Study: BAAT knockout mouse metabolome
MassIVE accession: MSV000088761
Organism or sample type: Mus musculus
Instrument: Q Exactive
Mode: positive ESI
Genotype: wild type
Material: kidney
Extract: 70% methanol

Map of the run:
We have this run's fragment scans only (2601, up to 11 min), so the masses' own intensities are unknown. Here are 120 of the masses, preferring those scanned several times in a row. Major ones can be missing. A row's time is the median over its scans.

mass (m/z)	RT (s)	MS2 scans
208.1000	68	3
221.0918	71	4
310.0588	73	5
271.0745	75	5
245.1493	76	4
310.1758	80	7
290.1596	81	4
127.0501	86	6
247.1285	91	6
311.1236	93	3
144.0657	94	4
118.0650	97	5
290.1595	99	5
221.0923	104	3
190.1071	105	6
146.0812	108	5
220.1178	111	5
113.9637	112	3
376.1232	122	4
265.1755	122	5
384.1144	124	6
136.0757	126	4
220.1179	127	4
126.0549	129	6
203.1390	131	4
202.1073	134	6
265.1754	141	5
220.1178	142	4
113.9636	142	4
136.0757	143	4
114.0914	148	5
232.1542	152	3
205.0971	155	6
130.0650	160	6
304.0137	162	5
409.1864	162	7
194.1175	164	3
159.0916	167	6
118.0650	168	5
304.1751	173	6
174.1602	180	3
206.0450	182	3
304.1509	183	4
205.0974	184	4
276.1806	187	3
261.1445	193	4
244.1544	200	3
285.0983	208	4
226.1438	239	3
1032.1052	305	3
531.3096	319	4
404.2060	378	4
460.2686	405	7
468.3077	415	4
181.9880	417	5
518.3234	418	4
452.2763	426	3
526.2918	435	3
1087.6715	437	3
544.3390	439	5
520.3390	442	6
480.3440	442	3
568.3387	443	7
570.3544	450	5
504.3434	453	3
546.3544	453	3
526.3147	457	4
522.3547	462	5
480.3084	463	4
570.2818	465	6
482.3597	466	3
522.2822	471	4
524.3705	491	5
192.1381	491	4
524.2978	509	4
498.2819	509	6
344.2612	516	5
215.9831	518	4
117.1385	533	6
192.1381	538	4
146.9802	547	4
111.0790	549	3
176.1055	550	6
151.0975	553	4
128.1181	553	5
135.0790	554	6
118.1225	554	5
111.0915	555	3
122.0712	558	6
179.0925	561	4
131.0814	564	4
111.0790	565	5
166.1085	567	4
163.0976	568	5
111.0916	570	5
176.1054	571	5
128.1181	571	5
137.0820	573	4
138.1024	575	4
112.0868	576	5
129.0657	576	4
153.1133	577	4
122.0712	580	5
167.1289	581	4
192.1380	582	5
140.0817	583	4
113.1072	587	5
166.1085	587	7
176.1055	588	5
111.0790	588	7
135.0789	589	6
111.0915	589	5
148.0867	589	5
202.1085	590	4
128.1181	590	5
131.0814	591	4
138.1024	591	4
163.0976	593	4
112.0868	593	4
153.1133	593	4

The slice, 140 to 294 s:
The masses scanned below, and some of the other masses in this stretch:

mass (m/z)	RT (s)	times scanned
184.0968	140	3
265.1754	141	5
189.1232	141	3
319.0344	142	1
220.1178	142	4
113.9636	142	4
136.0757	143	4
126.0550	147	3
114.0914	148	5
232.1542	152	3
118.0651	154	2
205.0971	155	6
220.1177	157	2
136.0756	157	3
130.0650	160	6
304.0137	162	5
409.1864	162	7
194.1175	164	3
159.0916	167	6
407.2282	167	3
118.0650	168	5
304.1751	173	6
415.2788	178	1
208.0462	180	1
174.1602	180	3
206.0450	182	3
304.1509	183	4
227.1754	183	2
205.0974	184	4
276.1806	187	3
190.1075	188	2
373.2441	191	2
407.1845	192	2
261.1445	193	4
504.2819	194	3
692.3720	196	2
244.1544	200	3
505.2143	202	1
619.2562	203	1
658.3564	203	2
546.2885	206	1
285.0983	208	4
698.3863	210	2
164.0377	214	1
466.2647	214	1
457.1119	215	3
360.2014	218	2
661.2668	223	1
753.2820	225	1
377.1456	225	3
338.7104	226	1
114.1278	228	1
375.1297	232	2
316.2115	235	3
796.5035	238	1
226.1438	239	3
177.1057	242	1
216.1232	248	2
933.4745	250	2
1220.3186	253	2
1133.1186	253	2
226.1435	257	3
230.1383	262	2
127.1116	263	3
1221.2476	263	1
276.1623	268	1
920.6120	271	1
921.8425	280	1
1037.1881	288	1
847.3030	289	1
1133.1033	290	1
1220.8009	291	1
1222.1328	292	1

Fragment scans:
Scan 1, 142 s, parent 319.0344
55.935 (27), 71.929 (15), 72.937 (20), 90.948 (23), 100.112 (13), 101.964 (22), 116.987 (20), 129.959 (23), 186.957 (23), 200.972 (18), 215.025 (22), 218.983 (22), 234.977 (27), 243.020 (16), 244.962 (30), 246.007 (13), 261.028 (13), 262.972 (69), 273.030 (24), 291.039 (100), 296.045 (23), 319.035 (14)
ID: Reads as inorganic or metal-containing ion. Confidence 0.80.

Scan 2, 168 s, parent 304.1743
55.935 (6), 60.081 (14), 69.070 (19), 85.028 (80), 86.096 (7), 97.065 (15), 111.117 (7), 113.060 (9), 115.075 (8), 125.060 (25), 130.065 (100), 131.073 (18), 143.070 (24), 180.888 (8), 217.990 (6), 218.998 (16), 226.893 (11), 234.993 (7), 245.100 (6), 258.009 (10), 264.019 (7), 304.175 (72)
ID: Fragments are those of a acylcarnitine. Mass fits CAR 7:1;O2, C14H25NO6, as [M+H]+. Only the carbons, unsaturation and extra oxygens of the chain are known.
Annotated peaks: m/z 304.175 C14H26NO6+ (precursor); m/z 143.070 C7H11O3+; m/z 131.073 C9H9N+•; m/z 130.065 C9H8N+; m/z 125.060 C7H9O2+; m/z 115.075 C6H11O2+; m/z 113.060 C6H9O2+; m/z 111.117 C8H15+; m/z 97.065 C6H9O+; m/z 86.096 C5H12N+; m/z 85.028 C4H5O2+; m/z 69.070 C5H9+; m/z 60.081 C3H10N+

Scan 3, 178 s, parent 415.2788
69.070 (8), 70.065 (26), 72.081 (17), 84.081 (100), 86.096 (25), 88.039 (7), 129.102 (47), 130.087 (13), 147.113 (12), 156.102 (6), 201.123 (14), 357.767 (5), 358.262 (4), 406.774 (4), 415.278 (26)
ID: By mass alone: 156.102 C8H14NO2+, 147.113 C6H15N2O2+, 130.087 C6H12NO2+, 129.102 C6H13N2O+, 88.039 C3H6NO2+, 86.096 C5H12N+, 84.081 C5H10N+, 72.081 C4H10N+, 70.065 C4H8N+, 69.070 C5H9+. Commonly read as 86.096 (leucine or isoleucine immonium), 84.081 (lysine or pipecolate immonium), 70.065 (proline immonium), though other structures fit. Tentative formulas, best first: C21H39N2O6+, score 0.23.

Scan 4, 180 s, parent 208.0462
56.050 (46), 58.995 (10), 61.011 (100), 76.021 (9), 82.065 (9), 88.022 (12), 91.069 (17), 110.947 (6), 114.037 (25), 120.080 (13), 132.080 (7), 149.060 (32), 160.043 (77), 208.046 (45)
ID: Tentative composition C7H14NO2S2+. Confidence 0.69. Likely class: Carboxylic acids and derivatives.
Structure candidates, most likely first: CSCCC1NC(C(=O)O)CS1 as [M+H]+ 0.24; CSCCC(O)NC(CS)C(=O)O as [M+H-H2O]+ (in silico) 0.05; something else 0.71
Annotated peaks: m/z 208.046 C7H14NO2S2+ (precursor); m/z 160.043 C6H10NO2S+; m/z 114.037 C5H8NS+; m/z 88.022 C3H6NS+; m/z 82.065 C5H8N+; m/z 76.021 C2H6NS+; m/z 61.011 C2H5S+; m/z 58.995 C2H3S+; m/z 56.050 C3H6N+

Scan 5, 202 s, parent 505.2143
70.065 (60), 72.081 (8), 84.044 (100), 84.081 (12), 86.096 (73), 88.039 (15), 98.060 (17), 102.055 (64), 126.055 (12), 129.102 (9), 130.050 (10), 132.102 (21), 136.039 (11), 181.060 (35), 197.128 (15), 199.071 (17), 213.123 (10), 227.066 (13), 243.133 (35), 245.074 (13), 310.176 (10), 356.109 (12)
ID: By mass alone: 132.102 C6H14NO2+, 130.050 C5H8NO3+, 129.102 C6H13N2O+, 126.055 C6H8NO2+, 102.055 C4H8NO2+, 98.060 C5H8NO+, 88.039 C3H6NO2+, 86.096 C5H12N+, 84.081 C5H10N+, 84.044 C4H6NO+, 72.081 C4H10N+, 70.065 C4H8N+. Commonly read as 86.096 (leucine or isoleucine immonium), 84.044 (glutamate or glutamine fragment), 70.065 (proline immonium), though other structures fit.

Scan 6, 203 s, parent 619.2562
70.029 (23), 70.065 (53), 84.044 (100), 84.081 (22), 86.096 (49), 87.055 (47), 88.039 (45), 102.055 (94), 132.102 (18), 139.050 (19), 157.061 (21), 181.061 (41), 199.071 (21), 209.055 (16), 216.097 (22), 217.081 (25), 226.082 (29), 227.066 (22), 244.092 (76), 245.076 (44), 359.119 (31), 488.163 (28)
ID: Tentative composition C24H39N6O13+. Confidence 0.56.
Annotated peaks: m/z 245.076 C9H13N2O6+; m/z 244.092 C9H14N3O5+; m/z 227.066 C9H11N2O5+; m/z 226.082 C9H12N3O4+; m/z 217.081 C8H13N2O5+; m/z 216.097 C8H14N3O4+; m/z 209.055 C9H9N2O4+; m/z 199.071 C8H11N2O4+; m/z 181.061 C8H9N2O3+; m/z 157.061 C6H9N2O3+; m/z 139.050 C6H7N2O2+; m/z 132.102 C6H14NO2+; m/z 102.055 C4H8NO2+; m/z 88.039 C3H6NO2+; m/z 87.055 C3H7N2O+; m/z 86.096 C5H12N+; m/z 84.081 C5H10N+; m/z 84.044 C4H6NO+; m/z 70.065 C4H8N+; m/z 70.029 C3H4NO+

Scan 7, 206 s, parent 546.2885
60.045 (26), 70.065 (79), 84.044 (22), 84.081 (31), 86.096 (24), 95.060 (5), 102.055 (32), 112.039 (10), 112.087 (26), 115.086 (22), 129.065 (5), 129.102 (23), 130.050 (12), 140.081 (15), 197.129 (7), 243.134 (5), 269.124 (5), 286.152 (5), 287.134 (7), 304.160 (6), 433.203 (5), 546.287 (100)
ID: Tentative composition C22H40N7O9+. A better scan would help confirm this. Confidence 0.73.
Annotated peaks: m/z 546.287 C22H40N7O9+ (precursor); m/z 433.203 C16H29N6O8+; m/z 197.129 C10H17N2O2+; m/z 140.081 C6H10N3O+; m/z 130.050 C5H8NO3+; m/z 129.102 C6H13N2O+; m/z 129.065 C5H9N2O2+; m/z 115.086 C5H11N2O+; m/z 112.087 C5H10N3+; m/z 112.039 C5H6NO2+; m/z 102.055 C4H8NO2+; m/z 95.060 C5H7N2+; m/z 86.096 C5H12N+; m/z 84.081 C5H10N+; m/z 84.044 C4H6NO+; m/z 70.065 C4H8N+; m/z 60.045 C2H6NO+

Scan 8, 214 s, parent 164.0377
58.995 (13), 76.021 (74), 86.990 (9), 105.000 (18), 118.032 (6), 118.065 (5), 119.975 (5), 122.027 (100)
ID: C5H9NO3S, seen as [M+H]+. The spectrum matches N-acetyl-l-cysteine, CC(O)=NC(CS)C(=O)O (MSI level 2). Belongs to Organic acids and derivatives > Carboxylic acids and derivatives.
Annotated peaks: m/z 122.027 C3H8NO2S+; m/z 118.032 C4H8NOS+; m/z 105.000 C3H5O2S+; m/z 86.990 C3H3OS+; m/z 76.021 C2H6NS+; m/z 58.995 C2H3S+

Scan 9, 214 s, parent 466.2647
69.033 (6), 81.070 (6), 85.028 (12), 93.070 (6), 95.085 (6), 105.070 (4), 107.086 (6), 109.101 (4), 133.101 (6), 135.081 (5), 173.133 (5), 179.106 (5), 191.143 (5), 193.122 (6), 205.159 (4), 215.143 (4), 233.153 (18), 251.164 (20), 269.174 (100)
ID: Formula C21H36O10, ion [M+NH4]+. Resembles Atractyloside A (O1C(CO)C(O)C(O)C(O)C1OC(C)(C)C1CCC(O)(CO)C2CC(=O)C(C)(O)C2C1) but not peak for peak; possibly an isomer. Belongs to Lipids and lipid-like molecules / Prenol lipids.
Annotated peaks: m/z 269.174 C15H25O4+; m/z 251.164 C15H23O3+; m/z 233.153 C15H21O2+; m/z 215.143 C15H19O+; m/z 205.159 C14H21O+; m/z 191.143 C13H19O+; m/z 173.133 C13H17+; m/z 135.081 C9H11O+; m/z 133.101 C10H13+; m/z 109.101 C8H13+; m/z 107.086 C8H11+; m/z 105.070 C8H9+; m/z 95.085 C7H11+; m/z 93.070 C7H9+; m/z 85.028 C4H5O2+; m/z 81.070 C6H9+

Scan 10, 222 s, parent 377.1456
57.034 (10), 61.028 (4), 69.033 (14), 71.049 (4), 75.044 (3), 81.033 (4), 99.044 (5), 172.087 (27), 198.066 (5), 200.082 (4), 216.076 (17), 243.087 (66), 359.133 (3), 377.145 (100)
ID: Putatively Riboflavin (C17H20N4O6, [M+H]+): [nH]1c(=O)nc2n(CC(O)C(O)C(O)CO)c3cc(C)c(C)cc3nc-2c1=O. Belongs to Organoheterocyclic compounds / Pteridines and derivatives.
Annotated peaks: m/z 377.145 C17H21N4O6+ (precursor); m/z 359.133 C17H19N4O5+; m/z 243.087 C12H11N4O2+ (piece *n1c2nc(=O)[nH]c(=O)c-2nc2cc(C)c(C)cc21); m/z 216.076 C11H10N3O2+; m/z 200.082 C11H10N3O+; m/z 198.066 C11H8N3O+; m/z 172.087 C10H10N3+; m/z 99.044 C5H7O2+; m/z 81.033 C5H5O+; m/z 75.044 C3H7O2+; m/z 71.049 C4H7O+; m/z 69.033 C4H5O+; m/z 61.028 C2H5O2+; m/z 57.034 C3H5O+

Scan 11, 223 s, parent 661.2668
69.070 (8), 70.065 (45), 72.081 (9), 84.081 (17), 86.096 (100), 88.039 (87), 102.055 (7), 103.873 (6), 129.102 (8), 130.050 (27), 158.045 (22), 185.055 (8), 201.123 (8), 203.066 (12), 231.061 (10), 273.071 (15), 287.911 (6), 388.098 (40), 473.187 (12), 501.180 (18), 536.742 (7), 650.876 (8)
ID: Likely formula C26H40N6O14 ([M+H]+, ion C26H41N6O14+). Confidence 0.91. Likely class: Carboxylic acids and derivatives.
Structure candidates for C26H40N6O14 [M+H]+, most likely first: CCC(C)C(NC(=O)C(CC(=O)O)NC(=O)C(CC(=O)O)NC(=O)C(CC(=O)O)NC(C)=O)C(=O)NC(C)C(=O)NC(C)C(=O)O (in silico) 0.20; something else 0.80
Annotated peaks: m/z 501.180 C17H31N3O14+•; m/z 388.098 C14H18N3O10+; m/z 273.071 C10H13N2O7+; m/z 231.061 C8H11N2O6+; m/z 203.066 C7H11N2O5+; m/z 201.123 C9H17N2O3+; m/z 185.055 C7H9N2O4+; m/z 130.050 C5H8NO3+; m/z 129.102 C6H13N2O+; m/z 102.055 C4H8NO2+; m/z 88.039 C3H6NO2+; m/z 86.096 C5H12N+; m/z 84.081 C5H10N+; m/z 72.081 C4H10N+; m/z 70.065 C4H8N+; m/z 69.070 C5H9+

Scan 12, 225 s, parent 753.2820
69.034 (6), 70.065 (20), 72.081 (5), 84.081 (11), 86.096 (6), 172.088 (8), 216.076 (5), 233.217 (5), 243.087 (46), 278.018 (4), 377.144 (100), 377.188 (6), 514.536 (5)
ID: Elutes with scan 10, and together they fit one molecule, C17H20N4O6, as [M+H]+ there and [2M+H]+ here. Without that clue: Possibly a dimer of the ion at 377.144. By mass alone: 86.096 C5H12N+, 84.081 C5H10N+, 70.065 C4H8N+, 69.034 C4H5O+. Commonly read as 70.065 (proline immonium), though other structures fit.

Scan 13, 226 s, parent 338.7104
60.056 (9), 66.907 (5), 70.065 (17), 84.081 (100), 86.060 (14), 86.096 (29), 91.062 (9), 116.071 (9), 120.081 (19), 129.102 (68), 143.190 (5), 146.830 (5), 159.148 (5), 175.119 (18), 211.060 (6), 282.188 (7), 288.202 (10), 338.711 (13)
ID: By mass alone: 129.102 C6H13N2O+, 120.081 C8H10N+, 116.071 C5H10NO2+, 86.096 C5H12N+, 86.060 C4H8NO+, 84.081 C5H10N+, 70.065 C4H8N+. Commonly read as 120.081 (phenylalanine immonium), 86.096 (leucine or isoleucine immonium), 84.081 (lysine or pipecolate immonium), though other structures fit.

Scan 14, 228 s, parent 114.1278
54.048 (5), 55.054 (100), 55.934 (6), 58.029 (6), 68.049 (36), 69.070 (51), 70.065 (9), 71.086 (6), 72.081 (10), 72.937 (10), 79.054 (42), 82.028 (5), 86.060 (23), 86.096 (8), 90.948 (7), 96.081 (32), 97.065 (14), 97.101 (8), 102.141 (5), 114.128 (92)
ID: Likely formula C7H15N ([M+H]+, ion C7H16N+). Confidence 0.95.
Structure candidates for C7H15N [M+H]+, most likely first: Azocane, C1CCCNCCC1 0.12; 2,6-Dimethylpiperidine, CC1CCCC(C)N1 0.05; 2-ethylpiperidine, CCC1CCCCN1 0.05; 2,4-dimethylpiperidine, CC1CCNC(C)C1 0.04; something else 0.74
Annotated peaks: m/z 114.128 C7H16N+ (precursor); m/z 97.101 C7H13+; m/z 86.096 C5H12N+; m/z 72.081 C4H10N+; m/z 71.086 C5H11+; m/z 70.065 C4H8N+; m/z 69.070 C5H9+; m/z 55.054 C4H7+

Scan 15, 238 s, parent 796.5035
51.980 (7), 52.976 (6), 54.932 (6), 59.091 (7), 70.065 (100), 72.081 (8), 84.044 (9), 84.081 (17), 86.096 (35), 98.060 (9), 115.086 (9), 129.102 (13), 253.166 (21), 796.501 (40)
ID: By mass alone: 129.102 C6H13N2O+, 115.086 C5H11N2O+, 98.060 C5H8NO+, 86.096 C5H12N+, 84.081 C5H10N+, 84.044 C4H6NO+, 72.081 C4H10N+, 70.065 C4H8N+. Commonly read as 86.096 (leucine or isoleucine immonium), 84.081 (lysine or pipecolate immonium), 70.065 (proline immonium), though other structures fit.

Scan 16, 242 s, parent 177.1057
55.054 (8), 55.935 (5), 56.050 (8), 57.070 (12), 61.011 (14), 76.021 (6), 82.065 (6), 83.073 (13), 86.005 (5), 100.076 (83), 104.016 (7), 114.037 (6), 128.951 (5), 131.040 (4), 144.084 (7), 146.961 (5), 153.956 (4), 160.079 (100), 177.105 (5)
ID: Tentative composition C7H17N2OS+. Confidence 0.65.
Annotated peaks: m/z 177.105 C7H17N2OS+ (precursor); m/z 160.079 C7H14NOS+; m/z 114.037 C5H8NS+; m/z 104.016 C3H6NOS+; m/z 100.076 C5H10NO+; m/z 86.005 C3H4NS+; m/z 82.065 C5H8N+; m/z 76.021 C2H6NS+; m/z 61.011 C2H5S+; m/z 57.070 C4H9+; m/z 56.050 C3H6N+; m/z 55.054 C4H7+

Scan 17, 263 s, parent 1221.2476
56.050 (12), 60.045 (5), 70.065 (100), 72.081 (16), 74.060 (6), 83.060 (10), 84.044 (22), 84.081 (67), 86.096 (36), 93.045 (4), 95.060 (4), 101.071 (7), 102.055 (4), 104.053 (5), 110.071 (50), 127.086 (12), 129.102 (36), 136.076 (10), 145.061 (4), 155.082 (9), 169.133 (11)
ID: By mass alone: 169.133 C9H17N2O+, 155.082 C7H11N2O2+, 136.076 C8H10NO+, 129.102 C6H13N2O+, 127.086 C6H11N2O+, 110.071 C5H8N3+, 101.071 C4H9N2O+, 86.096 C5H12N+, 84.081 C5H10N+, 84.044 C4H6NO+, 83.060 C4H7N2+, 74.060 C3H8NO+, 72.081 C4H10N+, 70.065 C4H8N+, 56.050 C3H6N+. Commonly read as 110.071 (histidine immonium), 86.096 (leucine or isoleucine immonium), 84.081 (lysine or pipecolate immonium), though other structures fit.

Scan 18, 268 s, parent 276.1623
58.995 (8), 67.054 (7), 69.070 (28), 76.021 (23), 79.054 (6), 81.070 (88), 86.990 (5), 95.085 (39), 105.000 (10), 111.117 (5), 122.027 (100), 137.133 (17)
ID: Likely formula C13H25NO3S ([M+H]+, ion C13H26NO3S+). Confidence 0.86.
Structure candidates for C13H25NO3S [M+H]+, most likely first: 2-(decanoylamino)-3-sulfanylpropanoic acid, CCCCCCCCCC(=O)NC(CS)C(=O)O (in silico) 0.08; CC(C)=CCCC(C)(CCO)SCC(N)C(=O)O 0.07; CC(C)=CCCC(C)(CCO)OC(=O)C(N)CS 0.05; something else 0.80
Annotated peaks: m/z 137.133 C10H17+; m/z 122.027 C3H8NO2S+; m/z 111.117 C8H15+; m/z 105.000 C3H5O2S+; m/z 95.085 C7H11+; m/z 86.990 C3H3OS+; m/z 81.070 C6H9+; m/z 79.054 C6H7+; m/z 76.021 C2H6NS+; m/z 69.070 C5H9+; m/z 67.054 C5H7+; m/z 58.995 C2H3S+

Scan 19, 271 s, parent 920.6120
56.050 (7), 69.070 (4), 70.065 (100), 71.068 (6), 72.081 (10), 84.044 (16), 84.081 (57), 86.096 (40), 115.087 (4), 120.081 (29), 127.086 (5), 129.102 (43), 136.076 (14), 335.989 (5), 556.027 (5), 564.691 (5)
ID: By mass alone: 136.076 C8H10NO+, 129.102 C6H13N2O+, 120.081 C8H10N+, 86.096 C5H12N+, 84.081 C5H10N+, 84.044 C4H6NO+, 72.081 C4H10N+, 70.065 C4H8N+, 56.050 C3H6N+. Commonly read as 120.081 (phenylalanine immonium), 86.096 (leucine or isoleucine immonium), 84.081 (lysine or pipecolate immonium), though other structures fit.

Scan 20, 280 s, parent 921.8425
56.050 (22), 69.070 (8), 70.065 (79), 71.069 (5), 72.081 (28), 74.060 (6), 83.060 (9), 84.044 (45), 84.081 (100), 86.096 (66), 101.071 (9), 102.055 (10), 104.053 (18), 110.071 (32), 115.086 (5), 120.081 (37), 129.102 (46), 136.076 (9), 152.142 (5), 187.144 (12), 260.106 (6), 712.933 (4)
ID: By mass alone: 136.076 C8H10NO+, 129.102 C6H13N2O+, 120.081 C8H10N+, 110.071 C5H8N3+, 102.055 C4H8NO2+, 101.071 C4H9N2O+, 86.096 C5H12N+, 84.081 C5H10N+, 84.044 C4H6NO+, 83.060 C4H7N2+, 74.060 C3H8NO+, 72.081 C4H10N+, 70.065 C4H8N+, 69.070 C5H9+, 56.050 C3H6N+. Commonly read as 120.081 (phenylalanine immonium), 110.071 (histidine immonium), 86.096 (leucine or isoleucine immonium), though other structures fit.

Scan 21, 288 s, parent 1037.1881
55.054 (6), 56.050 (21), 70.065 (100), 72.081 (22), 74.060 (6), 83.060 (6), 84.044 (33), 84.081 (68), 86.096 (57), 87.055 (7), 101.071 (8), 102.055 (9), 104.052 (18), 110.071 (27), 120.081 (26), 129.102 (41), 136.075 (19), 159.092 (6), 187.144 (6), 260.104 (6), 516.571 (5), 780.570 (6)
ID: By mass alone: 159.092 C10H11N2+, 136.075 C8H10NO+, 129.102 C6H13N2O+, 120.081 C8H10N+, 110.071 C5H8N3+, 102.055 C4H8NO2+, 101.071 C4H9N2O+, 87.055 C3H7N2O+, 86.096 C5H12N+, 84.081 C5H10N+, 84.044 C4H6NO+, 83.060 C4H7N2+, 74.060 C3H8NO+, 72.081 C4H10N+, 70.065 C4H8N+, 56.050 C3H6N+, 55.054 C4H7+. Commonly read as 136.075 (tyrosine immonium), 120.081 (phenylalanine immonium), 110.071 (histidine immonium), though other structures fit.

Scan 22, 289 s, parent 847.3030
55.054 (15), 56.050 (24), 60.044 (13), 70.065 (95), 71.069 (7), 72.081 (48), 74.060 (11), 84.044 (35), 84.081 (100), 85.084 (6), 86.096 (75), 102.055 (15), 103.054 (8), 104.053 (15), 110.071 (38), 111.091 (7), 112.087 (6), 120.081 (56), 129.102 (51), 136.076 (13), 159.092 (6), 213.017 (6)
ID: By mass alone: 136.076 C8H10NO+, 129.102 C6H13N2O+, 120.081 C8H10N+, 112.087 C5H10N3+, 111.091 C6H11N2+, 110.071 C5H8N3+, 103.054 C8H7+, 102.055 C4H8NO2+, 86.096 C5H12N+, 84.081 C5H10N+, 84.044 C4H6NO+, 74.060 C3H8NO+, 72.081 C4H10N+, 70.065 C4H8N+, 60.044 C2H6NO+, 56.050 C3H6N+, 55.054 C4H7+. Commonly read as 120.081 (phenylalanine immonium), 110.071 (histidine immonium), 86.096 (leucine or isoleucine immonium), though other structures fit.

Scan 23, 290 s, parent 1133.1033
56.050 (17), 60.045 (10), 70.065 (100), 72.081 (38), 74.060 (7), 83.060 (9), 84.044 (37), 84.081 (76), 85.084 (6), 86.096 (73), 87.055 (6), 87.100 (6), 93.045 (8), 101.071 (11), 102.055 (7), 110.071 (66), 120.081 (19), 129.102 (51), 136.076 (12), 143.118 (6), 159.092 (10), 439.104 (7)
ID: By mass alone: 159.092 C10H11N2+, 143.118 C7H15N2O+, 136.076 C8H10NO+, 129.102 C6H13N2O+, 120.081 C8H10N+, 110.071 C5H8N3+, 102.055 C4H8NO2+, 101.071 C4H9N2O+, 93.045 C5H5N2+, 87.055 C3H7N2O+, 86.096 C5H12N+, 84.081 C5H10N+, 84.044 C4H6NO+, 83.060 C4H7N2+, 74.060 C3H8NO+, 72.081 C4H10N+, 70.065 C4H8N+, 60.045 C2H6NO+, 56.050 C3H6N+. Commonly read as 120.081 (phenylalanine immonium), 110.071 (histidine immonium), 86.096 (leucine or isoleucine immonium), though other structures fit.

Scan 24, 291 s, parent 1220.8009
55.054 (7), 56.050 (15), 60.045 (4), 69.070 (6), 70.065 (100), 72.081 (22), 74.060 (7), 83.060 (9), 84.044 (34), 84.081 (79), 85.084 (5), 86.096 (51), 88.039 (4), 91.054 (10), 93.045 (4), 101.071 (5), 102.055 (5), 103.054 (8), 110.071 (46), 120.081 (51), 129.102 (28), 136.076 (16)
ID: By mass alone: 136.076 C8H10NO+, 129.102 C6H13N2O+, 120.081 C8H10N+, 110.071 C5H8N3+, 103.054 C8H7+, 102.055 C4H8NO2+, 101.071 C4H9N2O+, 91.054 C7H7+, 86.096 C5H12N+, 84.081 C5H10N+, 84.044 C4H6NO+, 83.060 C4H7N2+, 74.060 C3H8NO+, 72.081 C4H10N+, 70.065 C4H8N+, 69.070 C5H9+, 56.050 C3H6N+, 55.054 C4H7+. Commonly read as 136.076 (tyrosine immonium), 120.081 (phenylalanine immonium), 110.071 (histidine immonium), though other structures fit.

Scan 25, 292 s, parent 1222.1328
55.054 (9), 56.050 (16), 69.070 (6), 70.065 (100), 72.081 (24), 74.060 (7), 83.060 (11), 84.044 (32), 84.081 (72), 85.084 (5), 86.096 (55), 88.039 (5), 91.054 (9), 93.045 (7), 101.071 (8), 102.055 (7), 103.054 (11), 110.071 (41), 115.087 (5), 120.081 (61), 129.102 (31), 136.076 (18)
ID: By mass alone: 136.076 C8H10NO+, 129.102 C6H13N2O+, 120.081 C8H10N+, 115.087 C5H11N2O+, 110.071 C5H8N3+, 103.054 C8H7+, 102.055 C4H8NO2+, 101.071 C4H9N2O+, 93.045 C5H5N2+, 91.054 C7H7+, 86.096 C5H12N+, 84.081 C5H10N+, 84.044 C4H6NO+, 83.060 C4H7N2+, 74.060 C3H8NO+, 72.081 C4H10N+, 70.065 C4H8N+, 69.070 C5H9+, 56.050 C3H6N+, 55.054 C4H7+. Commonly read as 136.076 (tyrosine immonium), 120.081 (phenylalanine immonium), 110.071 (histidine immonium), though other structures fit.

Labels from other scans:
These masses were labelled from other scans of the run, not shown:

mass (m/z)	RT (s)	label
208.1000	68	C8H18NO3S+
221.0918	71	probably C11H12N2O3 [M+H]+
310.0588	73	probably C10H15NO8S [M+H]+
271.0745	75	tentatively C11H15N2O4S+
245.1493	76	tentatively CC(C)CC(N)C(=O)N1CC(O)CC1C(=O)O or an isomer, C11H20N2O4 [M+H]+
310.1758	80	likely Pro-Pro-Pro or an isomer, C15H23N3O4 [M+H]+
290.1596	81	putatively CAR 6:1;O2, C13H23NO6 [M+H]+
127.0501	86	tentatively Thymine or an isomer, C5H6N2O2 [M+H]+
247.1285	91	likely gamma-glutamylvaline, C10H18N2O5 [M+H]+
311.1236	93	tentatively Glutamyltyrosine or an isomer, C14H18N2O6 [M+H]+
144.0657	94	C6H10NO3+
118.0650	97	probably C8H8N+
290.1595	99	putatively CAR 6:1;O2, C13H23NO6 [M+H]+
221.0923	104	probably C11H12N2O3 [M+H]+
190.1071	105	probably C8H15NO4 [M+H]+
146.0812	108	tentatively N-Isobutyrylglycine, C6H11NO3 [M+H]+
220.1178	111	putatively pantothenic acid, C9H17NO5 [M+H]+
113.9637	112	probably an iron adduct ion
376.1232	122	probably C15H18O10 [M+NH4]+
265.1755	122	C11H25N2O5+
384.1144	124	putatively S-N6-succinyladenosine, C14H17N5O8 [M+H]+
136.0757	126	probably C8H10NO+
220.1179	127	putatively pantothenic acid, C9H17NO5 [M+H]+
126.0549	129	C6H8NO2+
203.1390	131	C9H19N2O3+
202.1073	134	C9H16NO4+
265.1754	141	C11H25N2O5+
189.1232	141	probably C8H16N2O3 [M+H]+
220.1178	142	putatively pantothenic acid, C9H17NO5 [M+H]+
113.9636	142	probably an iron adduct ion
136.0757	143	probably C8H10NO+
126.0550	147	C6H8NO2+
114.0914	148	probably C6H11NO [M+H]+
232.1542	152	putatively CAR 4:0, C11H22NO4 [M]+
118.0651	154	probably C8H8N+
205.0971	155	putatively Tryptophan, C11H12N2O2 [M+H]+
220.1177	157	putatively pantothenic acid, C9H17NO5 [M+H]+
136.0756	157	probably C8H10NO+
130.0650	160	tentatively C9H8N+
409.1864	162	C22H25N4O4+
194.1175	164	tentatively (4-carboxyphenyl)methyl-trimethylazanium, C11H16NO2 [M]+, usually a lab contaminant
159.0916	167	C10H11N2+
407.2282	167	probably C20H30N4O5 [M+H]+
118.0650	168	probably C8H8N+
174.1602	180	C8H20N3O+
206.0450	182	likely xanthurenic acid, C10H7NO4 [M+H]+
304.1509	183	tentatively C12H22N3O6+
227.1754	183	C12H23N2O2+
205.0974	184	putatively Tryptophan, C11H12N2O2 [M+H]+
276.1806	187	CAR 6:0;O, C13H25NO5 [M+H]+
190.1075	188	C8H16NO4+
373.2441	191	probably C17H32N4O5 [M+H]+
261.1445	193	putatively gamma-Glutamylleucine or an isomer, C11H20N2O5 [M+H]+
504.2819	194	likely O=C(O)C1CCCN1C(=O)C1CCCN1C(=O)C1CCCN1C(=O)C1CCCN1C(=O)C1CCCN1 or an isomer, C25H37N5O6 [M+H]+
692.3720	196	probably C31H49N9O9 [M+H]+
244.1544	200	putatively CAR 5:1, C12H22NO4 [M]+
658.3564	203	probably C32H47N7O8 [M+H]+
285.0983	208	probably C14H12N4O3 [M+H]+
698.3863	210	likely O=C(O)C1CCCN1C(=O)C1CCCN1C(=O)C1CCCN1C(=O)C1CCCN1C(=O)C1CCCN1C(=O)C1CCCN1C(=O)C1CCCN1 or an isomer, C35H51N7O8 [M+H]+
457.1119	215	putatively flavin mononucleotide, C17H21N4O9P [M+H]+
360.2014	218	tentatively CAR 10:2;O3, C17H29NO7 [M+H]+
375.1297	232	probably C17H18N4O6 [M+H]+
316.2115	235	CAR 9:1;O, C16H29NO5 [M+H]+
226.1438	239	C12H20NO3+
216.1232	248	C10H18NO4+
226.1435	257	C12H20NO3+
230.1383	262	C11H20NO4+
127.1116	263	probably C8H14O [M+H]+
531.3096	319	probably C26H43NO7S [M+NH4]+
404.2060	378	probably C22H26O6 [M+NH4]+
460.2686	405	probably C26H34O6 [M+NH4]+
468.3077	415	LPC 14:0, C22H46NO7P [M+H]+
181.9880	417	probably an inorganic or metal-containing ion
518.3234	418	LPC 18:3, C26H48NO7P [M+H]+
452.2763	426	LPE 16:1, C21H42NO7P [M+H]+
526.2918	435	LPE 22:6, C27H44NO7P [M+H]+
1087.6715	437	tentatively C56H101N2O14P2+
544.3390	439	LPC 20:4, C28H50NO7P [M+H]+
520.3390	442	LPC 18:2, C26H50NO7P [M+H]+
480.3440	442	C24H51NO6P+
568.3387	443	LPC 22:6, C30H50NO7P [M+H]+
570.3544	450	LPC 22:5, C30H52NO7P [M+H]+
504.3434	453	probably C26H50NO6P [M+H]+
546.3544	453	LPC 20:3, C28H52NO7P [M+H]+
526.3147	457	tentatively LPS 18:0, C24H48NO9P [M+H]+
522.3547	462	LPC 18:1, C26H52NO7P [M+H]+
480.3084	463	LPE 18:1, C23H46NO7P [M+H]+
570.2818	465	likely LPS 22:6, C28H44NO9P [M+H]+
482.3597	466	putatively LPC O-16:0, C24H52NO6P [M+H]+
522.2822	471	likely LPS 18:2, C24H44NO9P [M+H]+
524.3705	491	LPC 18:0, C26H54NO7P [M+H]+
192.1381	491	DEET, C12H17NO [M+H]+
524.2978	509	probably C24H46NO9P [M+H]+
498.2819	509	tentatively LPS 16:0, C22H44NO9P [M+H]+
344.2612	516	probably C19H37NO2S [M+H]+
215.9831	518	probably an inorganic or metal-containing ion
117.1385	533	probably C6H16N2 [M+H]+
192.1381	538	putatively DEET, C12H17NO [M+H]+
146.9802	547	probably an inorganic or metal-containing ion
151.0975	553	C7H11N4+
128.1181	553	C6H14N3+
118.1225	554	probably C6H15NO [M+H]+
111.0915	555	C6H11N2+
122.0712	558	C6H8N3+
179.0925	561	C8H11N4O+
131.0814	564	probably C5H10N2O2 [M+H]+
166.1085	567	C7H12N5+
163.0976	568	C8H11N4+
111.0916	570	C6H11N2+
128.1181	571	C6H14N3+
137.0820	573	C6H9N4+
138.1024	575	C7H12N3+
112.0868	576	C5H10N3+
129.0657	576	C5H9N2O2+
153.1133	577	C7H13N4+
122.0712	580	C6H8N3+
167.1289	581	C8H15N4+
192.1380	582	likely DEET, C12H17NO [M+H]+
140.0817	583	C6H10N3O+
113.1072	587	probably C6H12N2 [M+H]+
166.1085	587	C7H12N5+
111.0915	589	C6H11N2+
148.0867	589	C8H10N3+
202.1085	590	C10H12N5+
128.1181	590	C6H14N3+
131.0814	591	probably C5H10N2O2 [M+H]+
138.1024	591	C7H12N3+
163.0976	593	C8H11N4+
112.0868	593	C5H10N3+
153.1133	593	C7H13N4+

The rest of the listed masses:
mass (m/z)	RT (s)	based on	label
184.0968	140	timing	probably [M+H-2H2O]+ of the molecule that gives 220.1178 (putatively pantothenic acid)
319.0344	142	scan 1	probably an inorganic or metal-containing ion
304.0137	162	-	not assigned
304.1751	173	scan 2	CAR 7:1;O2, C14H25NO6 [M+H]+
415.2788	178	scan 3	not assigned
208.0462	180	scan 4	tentatively C7H14NO2S2+
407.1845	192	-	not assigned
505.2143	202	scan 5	not assigned
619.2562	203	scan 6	tentatively C24H39N6O13+
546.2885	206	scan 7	tentatively C22H40N7O9+
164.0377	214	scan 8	putatively N-acetyl-l-cysteine, C5H9NO3S [M+H]+
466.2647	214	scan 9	tentatively Atractyloside A or an isomer, C21H36O10 [M+NH4]+
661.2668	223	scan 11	probably C26H40N6O14 [M+H]+
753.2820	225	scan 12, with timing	probably [2M+H]+ of the molecule that gives 377.1456 (putatively Riboflavin)
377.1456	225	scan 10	putatively Riboflavin, C17H20N4O6 [M+H]+
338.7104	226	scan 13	not assigned
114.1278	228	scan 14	probably C7H15N [M+H]+
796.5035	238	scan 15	not assigned
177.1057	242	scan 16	tentatively C7H17N2OS+
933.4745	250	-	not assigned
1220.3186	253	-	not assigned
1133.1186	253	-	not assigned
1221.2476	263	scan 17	not assigned
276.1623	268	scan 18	probably C13H25NO3S [M+H]+
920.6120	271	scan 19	not assigned
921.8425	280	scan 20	not assigned
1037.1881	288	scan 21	not assigned
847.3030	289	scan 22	not assigned
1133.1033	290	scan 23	not assigned
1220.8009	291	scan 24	not assigned
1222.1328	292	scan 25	not assigned
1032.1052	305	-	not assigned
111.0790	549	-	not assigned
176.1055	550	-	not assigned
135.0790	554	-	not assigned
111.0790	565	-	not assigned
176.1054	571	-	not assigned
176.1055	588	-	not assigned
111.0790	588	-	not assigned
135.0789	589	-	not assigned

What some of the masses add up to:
- At 142 s, 2 masses probably come from one molecule, putatively pantothenic acid (C9H17NO5): 220.1178 [M+H]+ and 184.0968 [M+H-2H2O]+.
- At 225 s, 2 masses probably come from one molecule, putatively Riboflavin (C17H20N4O6): 377.1456 [M+H]+ and 753.2820 [2M+H]+.